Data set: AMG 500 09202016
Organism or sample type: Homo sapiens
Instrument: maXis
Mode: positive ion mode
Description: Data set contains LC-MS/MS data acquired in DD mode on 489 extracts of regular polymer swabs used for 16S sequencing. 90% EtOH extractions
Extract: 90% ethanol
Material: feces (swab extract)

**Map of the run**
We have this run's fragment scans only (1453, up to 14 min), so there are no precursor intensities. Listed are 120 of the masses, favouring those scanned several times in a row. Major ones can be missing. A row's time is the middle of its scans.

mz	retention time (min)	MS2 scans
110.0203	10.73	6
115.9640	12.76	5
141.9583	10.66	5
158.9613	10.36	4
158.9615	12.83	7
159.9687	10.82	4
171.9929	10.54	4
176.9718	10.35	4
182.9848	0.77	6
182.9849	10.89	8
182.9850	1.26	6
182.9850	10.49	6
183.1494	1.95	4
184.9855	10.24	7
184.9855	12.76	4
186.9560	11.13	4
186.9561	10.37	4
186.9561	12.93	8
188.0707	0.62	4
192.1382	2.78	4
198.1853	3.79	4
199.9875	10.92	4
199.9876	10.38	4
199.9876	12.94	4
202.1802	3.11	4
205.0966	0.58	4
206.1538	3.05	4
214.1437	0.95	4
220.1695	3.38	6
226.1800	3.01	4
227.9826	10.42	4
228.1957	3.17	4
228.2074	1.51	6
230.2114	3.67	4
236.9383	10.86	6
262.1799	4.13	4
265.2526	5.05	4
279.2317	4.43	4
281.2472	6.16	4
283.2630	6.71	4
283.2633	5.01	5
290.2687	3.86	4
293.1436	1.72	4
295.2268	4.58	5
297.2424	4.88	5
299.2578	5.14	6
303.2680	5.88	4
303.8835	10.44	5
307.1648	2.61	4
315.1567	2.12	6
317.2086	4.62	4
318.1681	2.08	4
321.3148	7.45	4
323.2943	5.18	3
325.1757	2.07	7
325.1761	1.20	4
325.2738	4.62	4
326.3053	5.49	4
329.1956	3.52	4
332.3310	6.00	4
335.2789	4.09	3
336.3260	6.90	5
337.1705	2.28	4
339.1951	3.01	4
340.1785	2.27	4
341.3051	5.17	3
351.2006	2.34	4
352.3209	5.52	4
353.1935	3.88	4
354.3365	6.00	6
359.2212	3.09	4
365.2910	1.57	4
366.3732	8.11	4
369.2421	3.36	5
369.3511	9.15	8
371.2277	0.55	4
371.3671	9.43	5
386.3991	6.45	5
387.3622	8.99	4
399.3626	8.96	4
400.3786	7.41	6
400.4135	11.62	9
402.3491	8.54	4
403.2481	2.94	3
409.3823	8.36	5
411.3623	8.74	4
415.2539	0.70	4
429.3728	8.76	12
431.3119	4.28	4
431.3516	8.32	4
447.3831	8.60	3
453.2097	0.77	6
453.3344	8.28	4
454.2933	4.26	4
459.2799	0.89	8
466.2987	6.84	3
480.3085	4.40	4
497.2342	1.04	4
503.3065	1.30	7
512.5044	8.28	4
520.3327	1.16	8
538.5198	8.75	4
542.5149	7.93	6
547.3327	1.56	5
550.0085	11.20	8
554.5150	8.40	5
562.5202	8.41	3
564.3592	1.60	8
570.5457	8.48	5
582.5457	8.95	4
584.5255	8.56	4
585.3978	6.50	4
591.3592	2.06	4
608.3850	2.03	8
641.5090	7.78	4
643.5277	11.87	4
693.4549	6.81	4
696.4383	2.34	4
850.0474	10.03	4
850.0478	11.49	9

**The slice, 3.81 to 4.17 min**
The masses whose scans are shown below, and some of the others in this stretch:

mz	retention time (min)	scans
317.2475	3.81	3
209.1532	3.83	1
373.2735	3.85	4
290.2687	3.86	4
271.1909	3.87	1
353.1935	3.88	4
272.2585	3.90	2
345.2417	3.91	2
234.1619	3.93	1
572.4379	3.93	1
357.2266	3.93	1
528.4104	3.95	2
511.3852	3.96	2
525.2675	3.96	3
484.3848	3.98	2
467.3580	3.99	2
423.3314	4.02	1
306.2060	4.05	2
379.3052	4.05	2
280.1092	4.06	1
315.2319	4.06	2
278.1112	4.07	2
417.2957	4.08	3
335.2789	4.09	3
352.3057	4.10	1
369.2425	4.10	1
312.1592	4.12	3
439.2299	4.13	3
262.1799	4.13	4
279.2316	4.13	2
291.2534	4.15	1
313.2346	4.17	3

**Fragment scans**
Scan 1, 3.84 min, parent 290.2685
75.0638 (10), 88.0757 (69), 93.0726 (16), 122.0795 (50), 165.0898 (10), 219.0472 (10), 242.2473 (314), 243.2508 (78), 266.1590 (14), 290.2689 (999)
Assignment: Best ion formula, uncertain: C16H36NO3+. This scan alone may not settle the call. (p = 0.83)

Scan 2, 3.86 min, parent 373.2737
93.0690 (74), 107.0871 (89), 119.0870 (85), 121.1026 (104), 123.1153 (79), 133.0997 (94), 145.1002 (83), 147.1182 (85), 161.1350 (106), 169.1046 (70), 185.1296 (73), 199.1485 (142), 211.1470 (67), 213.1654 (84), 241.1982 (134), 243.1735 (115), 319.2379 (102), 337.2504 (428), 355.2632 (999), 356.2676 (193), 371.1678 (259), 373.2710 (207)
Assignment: Ion formula C24H37O3+; adduct and structure open.

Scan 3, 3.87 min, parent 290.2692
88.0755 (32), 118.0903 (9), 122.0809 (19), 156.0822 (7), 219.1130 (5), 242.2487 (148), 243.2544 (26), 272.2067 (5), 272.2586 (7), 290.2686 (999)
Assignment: Likely formula C16H35NO3 ([M+H]+, ion C16H36NO3+). (p = 0.81). Class: Organonitrogen compounds.
Possible structures for C16H35NO3 [M+H]+ (probability):
  N,N-bis(2-hydroxyethyl)dodecan-1-amine oxide, CCCCCCCCCCCC[N+]([O-])(CCO)CCO (0.46)
  other (0.54)

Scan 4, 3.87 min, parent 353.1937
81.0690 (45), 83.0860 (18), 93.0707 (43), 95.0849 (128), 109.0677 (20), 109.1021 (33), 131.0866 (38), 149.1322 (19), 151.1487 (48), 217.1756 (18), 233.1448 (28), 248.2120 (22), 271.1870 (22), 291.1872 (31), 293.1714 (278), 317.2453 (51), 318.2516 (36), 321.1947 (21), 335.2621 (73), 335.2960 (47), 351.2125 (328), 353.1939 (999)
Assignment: Best ion formula, uncertain: C17H30NaO6+. This scan alone may not settle the call. (p = 0.84)

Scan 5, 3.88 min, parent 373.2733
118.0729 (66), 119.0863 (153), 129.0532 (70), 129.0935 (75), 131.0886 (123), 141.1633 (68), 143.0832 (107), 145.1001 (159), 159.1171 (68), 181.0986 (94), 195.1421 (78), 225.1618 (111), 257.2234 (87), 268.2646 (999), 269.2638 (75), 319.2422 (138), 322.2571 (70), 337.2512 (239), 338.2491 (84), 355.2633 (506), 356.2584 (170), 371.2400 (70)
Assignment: Ion formula C24H37O3+; adduct and structure open.

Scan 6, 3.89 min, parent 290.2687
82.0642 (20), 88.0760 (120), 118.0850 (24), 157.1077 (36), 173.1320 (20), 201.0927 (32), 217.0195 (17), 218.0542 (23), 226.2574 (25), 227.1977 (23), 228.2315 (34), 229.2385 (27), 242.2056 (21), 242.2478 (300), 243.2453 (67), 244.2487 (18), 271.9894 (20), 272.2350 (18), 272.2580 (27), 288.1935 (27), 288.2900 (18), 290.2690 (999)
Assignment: Likely formula C16H35NO3 ([M+H]+, ion C16H36NO3+). (p = 0.74)

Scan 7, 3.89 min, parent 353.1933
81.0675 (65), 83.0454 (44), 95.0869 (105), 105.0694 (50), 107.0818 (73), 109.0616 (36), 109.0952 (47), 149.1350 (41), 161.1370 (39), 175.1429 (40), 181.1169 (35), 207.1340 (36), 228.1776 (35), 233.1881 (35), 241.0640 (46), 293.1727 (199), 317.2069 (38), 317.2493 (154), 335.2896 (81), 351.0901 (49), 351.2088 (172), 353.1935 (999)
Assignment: Best ion formula, uncertain: C17H30NaO6+.

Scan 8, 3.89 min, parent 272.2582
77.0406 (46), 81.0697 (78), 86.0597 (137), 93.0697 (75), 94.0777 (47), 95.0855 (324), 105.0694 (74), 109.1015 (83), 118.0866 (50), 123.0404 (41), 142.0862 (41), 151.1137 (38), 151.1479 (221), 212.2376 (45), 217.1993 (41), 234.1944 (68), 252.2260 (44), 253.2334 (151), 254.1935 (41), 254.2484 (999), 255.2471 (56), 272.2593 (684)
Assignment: Ion formula C16H34NO2+; adduct and structure open. (p = 1.00)

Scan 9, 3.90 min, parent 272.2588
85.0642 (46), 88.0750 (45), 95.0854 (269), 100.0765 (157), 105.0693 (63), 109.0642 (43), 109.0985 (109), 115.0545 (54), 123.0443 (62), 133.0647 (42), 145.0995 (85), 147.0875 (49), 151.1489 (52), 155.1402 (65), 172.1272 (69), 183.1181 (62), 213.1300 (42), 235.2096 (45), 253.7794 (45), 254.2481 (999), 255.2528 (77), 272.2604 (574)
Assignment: Formula candidates: C16H34NO2+, score 0.90. If right, neutral C16H33NO2, [M+H]+. Mass differences fit H2O to 254.2481.

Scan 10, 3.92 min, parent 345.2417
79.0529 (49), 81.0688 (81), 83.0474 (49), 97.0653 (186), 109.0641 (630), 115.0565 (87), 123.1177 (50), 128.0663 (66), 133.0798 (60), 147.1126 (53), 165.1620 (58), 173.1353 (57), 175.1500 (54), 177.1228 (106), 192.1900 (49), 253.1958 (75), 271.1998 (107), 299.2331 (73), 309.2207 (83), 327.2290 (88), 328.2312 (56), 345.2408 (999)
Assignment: Tentatively Testosterone propionate, CCC(=O)OC1CCC2C3CCC4=CC(=O)CCC4(C)C3CCC12C or a related isomer (C22H32O3, [M+H]+). (p = 0.56). Class: Steroids and steroid derivatives.
Possible structures for C22H32O3 [M+H]+ (probability):
  Testosterone propionate, CCC(=O)OC1CCC2C3CCC4=CC(=O)CCC4(C)C3CCC12C (0.40)
  3-oxo-23,24-bisnor-4-cholenoate, CC(C(=O)O)C1CCC2C3CCC4=CC(=O)CCC4(C)C3CCC12C (0.09)
  CC12CCC(=O)C=C1CCC1C2CCC2(C)C1CCC21CCC(O)O1 (0.05)
  other (0.46)

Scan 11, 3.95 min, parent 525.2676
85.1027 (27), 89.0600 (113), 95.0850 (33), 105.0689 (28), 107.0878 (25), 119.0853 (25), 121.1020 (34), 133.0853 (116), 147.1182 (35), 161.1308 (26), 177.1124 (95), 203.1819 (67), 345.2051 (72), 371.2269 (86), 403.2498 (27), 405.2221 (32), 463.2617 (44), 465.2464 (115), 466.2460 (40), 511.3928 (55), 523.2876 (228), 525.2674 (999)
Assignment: Best ion formula, uncertain: C25H42NaO10+. This scan alone may not settle the call. (p = 0.78)

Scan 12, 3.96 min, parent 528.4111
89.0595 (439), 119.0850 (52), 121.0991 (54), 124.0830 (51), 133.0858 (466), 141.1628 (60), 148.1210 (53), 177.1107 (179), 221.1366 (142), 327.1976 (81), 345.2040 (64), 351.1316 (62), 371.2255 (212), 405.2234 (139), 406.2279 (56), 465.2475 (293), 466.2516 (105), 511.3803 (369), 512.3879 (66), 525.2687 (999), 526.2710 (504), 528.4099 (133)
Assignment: Best ion formula, uncertain: C26H58NO9+. This scan alone may not settle the call.

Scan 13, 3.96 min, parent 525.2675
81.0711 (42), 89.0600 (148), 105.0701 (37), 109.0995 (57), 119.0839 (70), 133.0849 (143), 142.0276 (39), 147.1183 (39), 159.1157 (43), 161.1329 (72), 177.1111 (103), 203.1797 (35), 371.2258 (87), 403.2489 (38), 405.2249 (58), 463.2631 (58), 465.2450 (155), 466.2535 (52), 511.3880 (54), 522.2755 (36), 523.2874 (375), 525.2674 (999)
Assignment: Best ion formula, uncertain: C25H42NaO10+. This scan alone may not settle the call. (p = 0.79)

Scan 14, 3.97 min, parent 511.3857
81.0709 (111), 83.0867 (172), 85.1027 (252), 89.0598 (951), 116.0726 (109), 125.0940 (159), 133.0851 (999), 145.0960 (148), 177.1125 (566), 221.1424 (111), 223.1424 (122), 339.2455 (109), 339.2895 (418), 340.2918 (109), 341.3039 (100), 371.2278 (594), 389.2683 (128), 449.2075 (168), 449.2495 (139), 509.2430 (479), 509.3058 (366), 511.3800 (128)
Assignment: Best ion formula, uncertain: C26H55O9+. This scan alone may not settle the call.

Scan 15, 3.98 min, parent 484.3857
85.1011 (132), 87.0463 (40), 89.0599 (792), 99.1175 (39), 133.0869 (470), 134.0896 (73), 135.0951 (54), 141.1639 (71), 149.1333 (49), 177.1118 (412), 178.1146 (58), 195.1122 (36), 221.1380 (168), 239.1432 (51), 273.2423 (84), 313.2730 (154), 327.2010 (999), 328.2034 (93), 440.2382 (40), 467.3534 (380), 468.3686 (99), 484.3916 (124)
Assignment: Tentatively CCCCCCCCCCOCCOCCOCCOCCOCCOCCOCCO or a related isomer (C24H50O8, [M+NH4]+). (p = 0.55) Class: Organooxygen compounds.

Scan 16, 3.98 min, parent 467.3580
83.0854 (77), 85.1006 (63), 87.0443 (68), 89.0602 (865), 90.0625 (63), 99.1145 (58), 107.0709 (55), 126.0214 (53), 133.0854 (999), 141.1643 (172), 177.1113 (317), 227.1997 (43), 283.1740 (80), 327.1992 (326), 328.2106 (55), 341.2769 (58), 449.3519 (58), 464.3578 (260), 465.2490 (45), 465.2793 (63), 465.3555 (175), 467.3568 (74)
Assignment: Elutes with scan 15, and together they fit one molecule, C24H50O8, as [M+NH4]+ there and [M+H]+ here. So this ion is probably C24H51O8+.
Possible structures for C24H50O8 [M+H]+ (probability):
  CCCCCCCCCCOCCOCCOCCOCCOCCOCCOCCO (0.16)
  other (0.84)

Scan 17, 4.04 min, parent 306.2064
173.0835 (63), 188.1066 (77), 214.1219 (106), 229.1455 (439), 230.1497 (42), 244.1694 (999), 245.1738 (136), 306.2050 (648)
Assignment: Likely formula C18H27NO3 ([M+H]+, ion C18H28NO3+). (p = 0.82)

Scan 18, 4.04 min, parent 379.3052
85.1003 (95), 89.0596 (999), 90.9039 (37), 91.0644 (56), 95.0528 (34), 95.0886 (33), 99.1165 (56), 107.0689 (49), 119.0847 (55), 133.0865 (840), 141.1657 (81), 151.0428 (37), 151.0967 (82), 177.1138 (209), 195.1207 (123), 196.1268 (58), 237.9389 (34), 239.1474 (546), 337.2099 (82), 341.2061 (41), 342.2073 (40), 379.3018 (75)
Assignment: Best ion formula, uncertain: C20H43O6+. This scan alone may not settle the call. (p = 0.89).
Possible structures for C20H42O6 [M+H]+ (probability):
  2-[2-[2-[2-(2-decoxyethoxy)ethoxy]ethoxy]ethoxy]ethanol, CCCCCCCCCCOCCOCCOCCOCCOCCO (0.26)
  CC(C)CCCCCCCOCCOCCOCCOCCOCCO (0.10)
  CCCCCCC(C)CCOCCOCCOCCOCCOCCO (0.07)
  CCCCCCCC(C)COCCOCCOCCOCCOCCO (0.03)
  CCCCCC(CC)CCOCCOCCOCCOCCOCCO (0.03)
  other (0.51)

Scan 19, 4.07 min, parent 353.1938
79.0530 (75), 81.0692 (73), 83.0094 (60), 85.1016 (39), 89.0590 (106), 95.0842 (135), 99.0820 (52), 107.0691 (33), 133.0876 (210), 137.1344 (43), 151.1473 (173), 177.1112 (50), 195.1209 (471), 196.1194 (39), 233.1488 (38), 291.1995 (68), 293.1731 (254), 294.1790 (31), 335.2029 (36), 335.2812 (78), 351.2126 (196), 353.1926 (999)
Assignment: Best ion formula, uncertain: C17H30NaO6+. This scan alone may not settle the call.

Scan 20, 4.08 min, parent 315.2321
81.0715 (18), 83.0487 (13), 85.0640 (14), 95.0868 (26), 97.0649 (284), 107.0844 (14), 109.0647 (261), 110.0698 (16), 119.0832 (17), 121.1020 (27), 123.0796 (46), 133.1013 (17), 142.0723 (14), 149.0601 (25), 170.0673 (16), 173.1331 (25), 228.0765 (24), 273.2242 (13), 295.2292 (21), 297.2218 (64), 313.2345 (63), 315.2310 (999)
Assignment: [M+H]+ of C21H30O2; best candidate, uncertain: progesterone, CC(=O)C1CCC2C3CCC4=CC(=O)CCC4(C)C3CCC12C. (p = 0.53).
Possible structures for C21H30O2 [M+H]+ (probability):
  progesterone, CC(=O)C1CCC2C3CCC4=CC(=O)CCC4(C)C3CCC12C (0.53)
  CC(=O)C1CCC2C1CCC1(C)C2CCC2=CC(=O)CCC21C (0.16)
  CC(=O)C1CCC2C3CCC4=CC(=O)CCC4C3(C)CCC12C (0.06)
  CC(=O)C1CCC2C3CCC4=CCC(=O)CC4(C)C3CCC12C (0.04)
  other (0.21)

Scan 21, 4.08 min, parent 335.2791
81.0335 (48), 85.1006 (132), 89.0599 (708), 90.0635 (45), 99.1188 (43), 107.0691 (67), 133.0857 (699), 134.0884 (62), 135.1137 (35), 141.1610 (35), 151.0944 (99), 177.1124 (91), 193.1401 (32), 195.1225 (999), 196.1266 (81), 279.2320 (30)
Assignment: Tentatively 2-[2-[2-(2-decoxyethoxy)ethoxy]ethoxy]ethanol, CCCCCCCCCCOCCOCCOCCOCCO or a related isomer (C18H38O5, [M+H]+). (p = 0.55) Class: Organooxygen compounds.

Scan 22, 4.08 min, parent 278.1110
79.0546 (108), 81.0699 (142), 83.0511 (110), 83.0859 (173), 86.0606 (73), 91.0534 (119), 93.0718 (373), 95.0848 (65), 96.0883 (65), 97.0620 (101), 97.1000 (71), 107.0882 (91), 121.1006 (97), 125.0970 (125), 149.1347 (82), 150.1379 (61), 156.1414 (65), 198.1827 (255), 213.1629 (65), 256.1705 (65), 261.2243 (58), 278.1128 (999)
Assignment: By mass alone: 121.1006 C9H13+, 86.0606 C4H8NO+, 83.0859 C6H11+, 81.0699 C6H9+, 79.0546 C6H7+.

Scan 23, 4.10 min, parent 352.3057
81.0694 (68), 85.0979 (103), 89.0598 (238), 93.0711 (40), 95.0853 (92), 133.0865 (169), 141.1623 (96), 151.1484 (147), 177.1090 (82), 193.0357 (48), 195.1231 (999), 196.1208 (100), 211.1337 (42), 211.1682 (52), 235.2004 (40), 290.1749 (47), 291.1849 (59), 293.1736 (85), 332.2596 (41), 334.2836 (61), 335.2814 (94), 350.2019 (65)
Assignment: Comes out with scan 21, and together they fit one molecule, C18H38O5, as [M+H]+ there and [M+NH4]+ here. That would make the ion C18H42NO5+.

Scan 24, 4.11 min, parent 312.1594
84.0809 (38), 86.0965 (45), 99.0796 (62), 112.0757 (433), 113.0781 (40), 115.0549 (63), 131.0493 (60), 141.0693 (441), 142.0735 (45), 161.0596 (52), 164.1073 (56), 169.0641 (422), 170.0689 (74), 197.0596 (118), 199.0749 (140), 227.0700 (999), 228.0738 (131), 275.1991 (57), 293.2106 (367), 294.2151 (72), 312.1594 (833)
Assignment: [M+H]+ of C19H21NO3; best candidate, uncertain: Piperettine, O=C(C=CC=CC=Cc1ccc2c(c1)OCO2)N1CCCCC1. (p = 0.70). Class: Benzodioxoles.
Possible structures for C19H21NO3 [M+H]+ (probability):
  Piperettine, O=C(C=CC=CC=Cc1ccc2c(c1)OCO2)N1CCCCC1 (0.70)
  other (0.30)

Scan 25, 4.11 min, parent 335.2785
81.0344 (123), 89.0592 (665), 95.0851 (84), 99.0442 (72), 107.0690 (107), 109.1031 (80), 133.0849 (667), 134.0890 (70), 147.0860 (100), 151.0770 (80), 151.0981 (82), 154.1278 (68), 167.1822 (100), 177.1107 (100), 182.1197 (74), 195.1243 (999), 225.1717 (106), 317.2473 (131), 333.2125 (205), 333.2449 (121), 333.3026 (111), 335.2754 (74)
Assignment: Ion formula C18H39O5+; adduct and structure open. This scan alone may not settle the call.

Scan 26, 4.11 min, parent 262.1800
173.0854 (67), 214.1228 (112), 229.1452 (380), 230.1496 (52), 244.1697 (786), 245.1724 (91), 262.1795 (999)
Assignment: Likely formula C16H23NO2 ([M+H]+, ion C16H24NO2+). This scan alone may not settle the call. (p = 0.74)

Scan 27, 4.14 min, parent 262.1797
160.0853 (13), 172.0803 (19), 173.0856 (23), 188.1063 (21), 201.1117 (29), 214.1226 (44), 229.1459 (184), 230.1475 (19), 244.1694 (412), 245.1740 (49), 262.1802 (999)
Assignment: Likely formula C16H23NO2 ([M+H]+, ion C16H24NO2+). (p = 0.94)

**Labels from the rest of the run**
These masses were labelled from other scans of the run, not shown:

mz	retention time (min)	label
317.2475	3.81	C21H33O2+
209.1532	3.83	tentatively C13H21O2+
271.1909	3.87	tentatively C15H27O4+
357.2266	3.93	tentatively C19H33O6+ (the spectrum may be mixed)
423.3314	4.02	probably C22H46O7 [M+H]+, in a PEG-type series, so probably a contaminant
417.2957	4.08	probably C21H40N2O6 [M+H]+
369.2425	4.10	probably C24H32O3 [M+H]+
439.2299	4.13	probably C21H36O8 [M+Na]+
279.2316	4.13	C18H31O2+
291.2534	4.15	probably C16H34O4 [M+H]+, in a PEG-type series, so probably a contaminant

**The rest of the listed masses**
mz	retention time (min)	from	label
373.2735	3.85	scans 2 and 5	probably C24H37O3+
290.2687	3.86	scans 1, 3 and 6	probably C16H35NO3 [M+H]+
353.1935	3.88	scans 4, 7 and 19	tentatively C17H30NaO6+
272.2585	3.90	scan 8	C16H34NO2+
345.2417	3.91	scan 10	tentatively Testosterone propionate or an isomer, C22H32O3 [M+H]+
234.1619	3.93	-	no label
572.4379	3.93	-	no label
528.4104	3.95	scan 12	tentatively C26H58NO9+
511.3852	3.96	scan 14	tentatively C26H55O9+, in a PEG-type series, so probably a contaminant
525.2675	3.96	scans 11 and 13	tentatively C25H42NaO10+
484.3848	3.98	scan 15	tentatively CCCCCCCCCCOCCOCCOCCOCCOCCOCCOCCO or an isomer, C24H50O8 [M+NH4]+, usually a lab contaminant
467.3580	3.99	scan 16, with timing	probably [M+H]+ of the molecule that gives 484.3848 (tentatively CCCCCCCCCCOCCOCCOCCOCCOCCOCCOCCO or an isomer), usually a lab contaminant
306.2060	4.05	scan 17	probably C18H27NO3 [M+H]+
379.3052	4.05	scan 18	tentatively C20H43O6+, in a PEG-type series, so probably a contaminant
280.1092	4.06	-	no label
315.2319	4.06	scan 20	tentatively progesterone, C21H30O2 [M+H]+
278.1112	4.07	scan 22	no label
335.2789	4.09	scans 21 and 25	tentatively 2-[2-[2-(2-decoxyethoxy)ethoxy]ethoxy]ethanol or an isomer, C18H38O5 [M+H]+, usually a lab contaminant
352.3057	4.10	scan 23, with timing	probably [M+NH4]+ of the molecule that gives 335.2789 (C18H38O5), usually a lab contaminant
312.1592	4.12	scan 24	tentatively Piperettine, C19H21NO3 [M+H]+
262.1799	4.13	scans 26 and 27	probably C16H23NO2 [M+H]+
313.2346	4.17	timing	probably [M+Na]+ of the molecule that gives 291.2534 (C16H34O4), in a PEG-type series, so probably a contaminant

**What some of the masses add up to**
- At 3.98 min, 2 masses probably come from one molecule, tentatively CCCCCCCCCCOCCOCCOCCOCCOCCOCCOCCO or an isomer (C24H50O8), usually a lab contaminant: 484.3848 [M+NH4]+ and 467.3580 [M+H]+.
- At 4.09 min, 2 masses probably come from one molecule, tentatively 2-[2-[2-(2-decoxyethoxy)ethoxy]ethoxy]ethanol or an isomer (C18H38O5), usually a lab contaminant: 335.2789 [M+H]+ and 352.3057 [M+NH4]+.
- At 4.15 min, 2 masses probably come from one molecule, C16H34O4, in a PEG-type series, so probably a contaminant: 291.2534 [M+H]+ and 313.2346 [M+Na]+.